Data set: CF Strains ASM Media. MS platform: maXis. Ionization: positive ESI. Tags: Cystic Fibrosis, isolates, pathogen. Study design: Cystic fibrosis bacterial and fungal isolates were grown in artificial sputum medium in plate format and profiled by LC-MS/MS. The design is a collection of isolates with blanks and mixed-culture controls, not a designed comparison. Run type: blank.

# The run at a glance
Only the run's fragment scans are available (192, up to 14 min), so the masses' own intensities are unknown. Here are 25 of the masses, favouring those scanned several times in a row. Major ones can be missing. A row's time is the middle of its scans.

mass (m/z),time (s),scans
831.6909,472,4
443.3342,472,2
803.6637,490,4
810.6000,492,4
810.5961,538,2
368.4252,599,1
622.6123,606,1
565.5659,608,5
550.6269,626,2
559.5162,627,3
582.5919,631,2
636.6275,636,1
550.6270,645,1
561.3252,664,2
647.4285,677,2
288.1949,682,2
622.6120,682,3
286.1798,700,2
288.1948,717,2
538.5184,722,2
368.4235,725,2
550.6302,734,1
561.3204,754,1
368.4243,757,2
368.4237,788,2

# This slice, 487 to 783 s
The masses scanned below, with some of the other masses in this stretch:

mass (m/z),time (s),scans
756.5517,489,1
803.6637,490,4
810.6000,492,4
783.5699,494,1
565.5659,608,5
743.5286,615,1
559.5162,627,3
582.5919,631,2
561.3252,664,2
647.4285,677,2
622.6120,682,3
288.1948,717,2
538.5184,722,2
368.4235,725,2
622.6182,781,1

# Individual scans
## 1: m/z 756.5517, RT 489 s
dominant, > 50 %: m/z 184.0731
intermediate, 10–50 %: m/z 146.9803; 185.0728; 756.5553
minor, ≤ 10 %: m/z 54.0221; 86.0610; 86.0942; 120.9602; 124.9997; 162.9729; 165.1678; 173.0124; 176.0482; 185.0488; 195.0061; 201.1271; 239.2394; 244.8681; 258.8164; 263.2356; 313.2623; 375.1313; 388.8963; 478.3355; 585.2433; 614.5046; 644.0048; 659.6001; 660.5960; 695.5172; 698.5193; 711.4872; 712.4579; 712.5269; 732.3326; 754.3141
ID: Probably PC 34:3, C42H78NO8P, as [M+H]+. (p = 0.74).
Assigned peaks:
756.5553 = C42H79NO8P+ (precursor)
712.5269 = C40H75NO7P+
660.5960 = C42H78NO4+
263.2356 = C18H31O+
201.1271 = C14H17O+
184.0731 = C5H15NO4P+
124.9997 = C2H6O4P+
86.0610 = C4H8NO+

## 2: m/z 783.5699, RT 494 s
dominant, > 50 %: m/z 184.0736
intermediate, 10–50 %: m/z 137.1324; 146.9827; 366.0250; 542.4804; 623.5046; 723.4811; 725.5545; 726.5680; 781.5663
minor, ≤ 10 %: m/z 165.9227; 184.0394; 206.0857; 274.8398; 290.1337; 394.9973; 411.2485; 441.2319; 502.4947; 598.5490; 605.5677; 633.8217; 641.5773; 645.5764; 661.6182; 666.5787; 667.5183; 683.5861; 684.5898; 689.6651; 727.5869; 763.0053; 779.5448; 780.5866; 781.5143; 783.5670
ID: Ion formula probably C44H81NO8P+. The selected precursor is its M+1 isotope peak. (p = 0.52)

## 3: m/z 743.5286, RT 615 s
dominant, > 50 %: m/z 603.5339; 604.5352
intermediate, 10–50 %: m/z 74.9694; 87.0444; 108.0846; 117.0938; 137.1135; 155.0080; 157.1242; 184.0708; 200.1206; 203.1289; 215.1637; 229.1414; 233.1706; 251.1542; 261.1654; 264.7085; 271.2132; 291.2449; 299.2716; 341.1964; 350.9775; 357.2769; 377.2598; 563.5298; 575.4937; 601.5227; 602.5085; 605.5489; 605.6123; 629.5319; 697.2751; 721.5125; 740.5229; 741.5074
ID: Mass differences fit C2H8NO4P to 602.5085. Low-mass fragments fit 87.0444 C4H7O2+. Formula: undetermined. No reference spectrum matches.

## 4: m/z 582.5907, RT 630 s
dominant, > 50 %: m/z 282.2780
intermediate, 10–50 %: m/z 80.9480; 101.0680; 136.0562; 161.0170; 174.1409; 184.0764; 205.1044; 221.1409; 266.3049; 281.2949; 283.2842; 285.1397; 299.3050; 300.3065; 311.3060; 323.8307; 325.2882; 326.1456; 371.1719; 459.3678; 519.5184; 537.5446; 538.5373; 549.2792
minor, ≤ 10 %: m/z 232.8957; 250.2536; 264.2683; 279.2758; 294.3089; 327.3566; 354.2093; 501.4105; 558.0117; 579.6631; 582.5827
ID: Ion formula probably C36H76N3O2+. This ion alone may not settle the call.

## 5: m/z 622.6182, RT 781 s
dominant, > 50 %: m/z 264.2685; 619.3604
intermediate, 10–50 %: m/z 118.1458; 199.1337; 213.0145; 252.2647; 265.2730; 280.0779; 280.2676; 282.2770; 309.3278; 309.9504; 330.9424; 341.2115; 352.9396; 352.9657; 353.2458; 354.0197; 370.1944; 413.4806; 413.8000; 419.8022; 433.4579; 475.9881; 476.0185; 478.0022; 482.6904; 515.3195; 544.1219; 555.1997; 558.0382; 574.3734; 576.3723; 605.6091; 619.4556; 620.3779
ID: Ion formula probably C40H80NO3+. A better scan would help confirm this.

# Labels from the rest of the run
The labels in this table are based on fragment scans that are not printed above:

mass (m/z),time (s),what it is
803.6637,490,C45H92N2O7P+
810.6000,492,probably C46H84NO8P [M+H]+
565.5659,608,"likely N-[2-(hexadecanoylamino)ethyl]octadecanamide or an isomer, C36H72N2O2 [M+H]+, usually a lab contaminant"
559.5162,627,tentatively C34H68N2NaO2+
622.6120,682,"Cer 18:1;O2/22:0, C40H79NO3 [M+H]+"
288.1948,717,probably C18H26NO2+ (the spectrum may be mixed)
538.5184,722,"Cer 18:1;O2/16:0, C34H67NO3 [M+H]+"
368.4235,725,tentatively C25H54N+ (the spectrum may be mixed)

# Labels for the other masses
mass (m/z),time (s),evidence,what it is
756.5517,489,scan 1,"likely PC 34:3, C42H78NO8P [M+H]+"
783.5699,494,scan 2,perhaps an isotope peak of C44H81NO8P+
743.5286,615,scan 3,no label
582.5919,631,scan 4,tentatively C36H76N3O2+
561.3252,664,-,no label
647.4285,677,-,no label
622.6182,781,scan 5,tentatively C40H80NO3+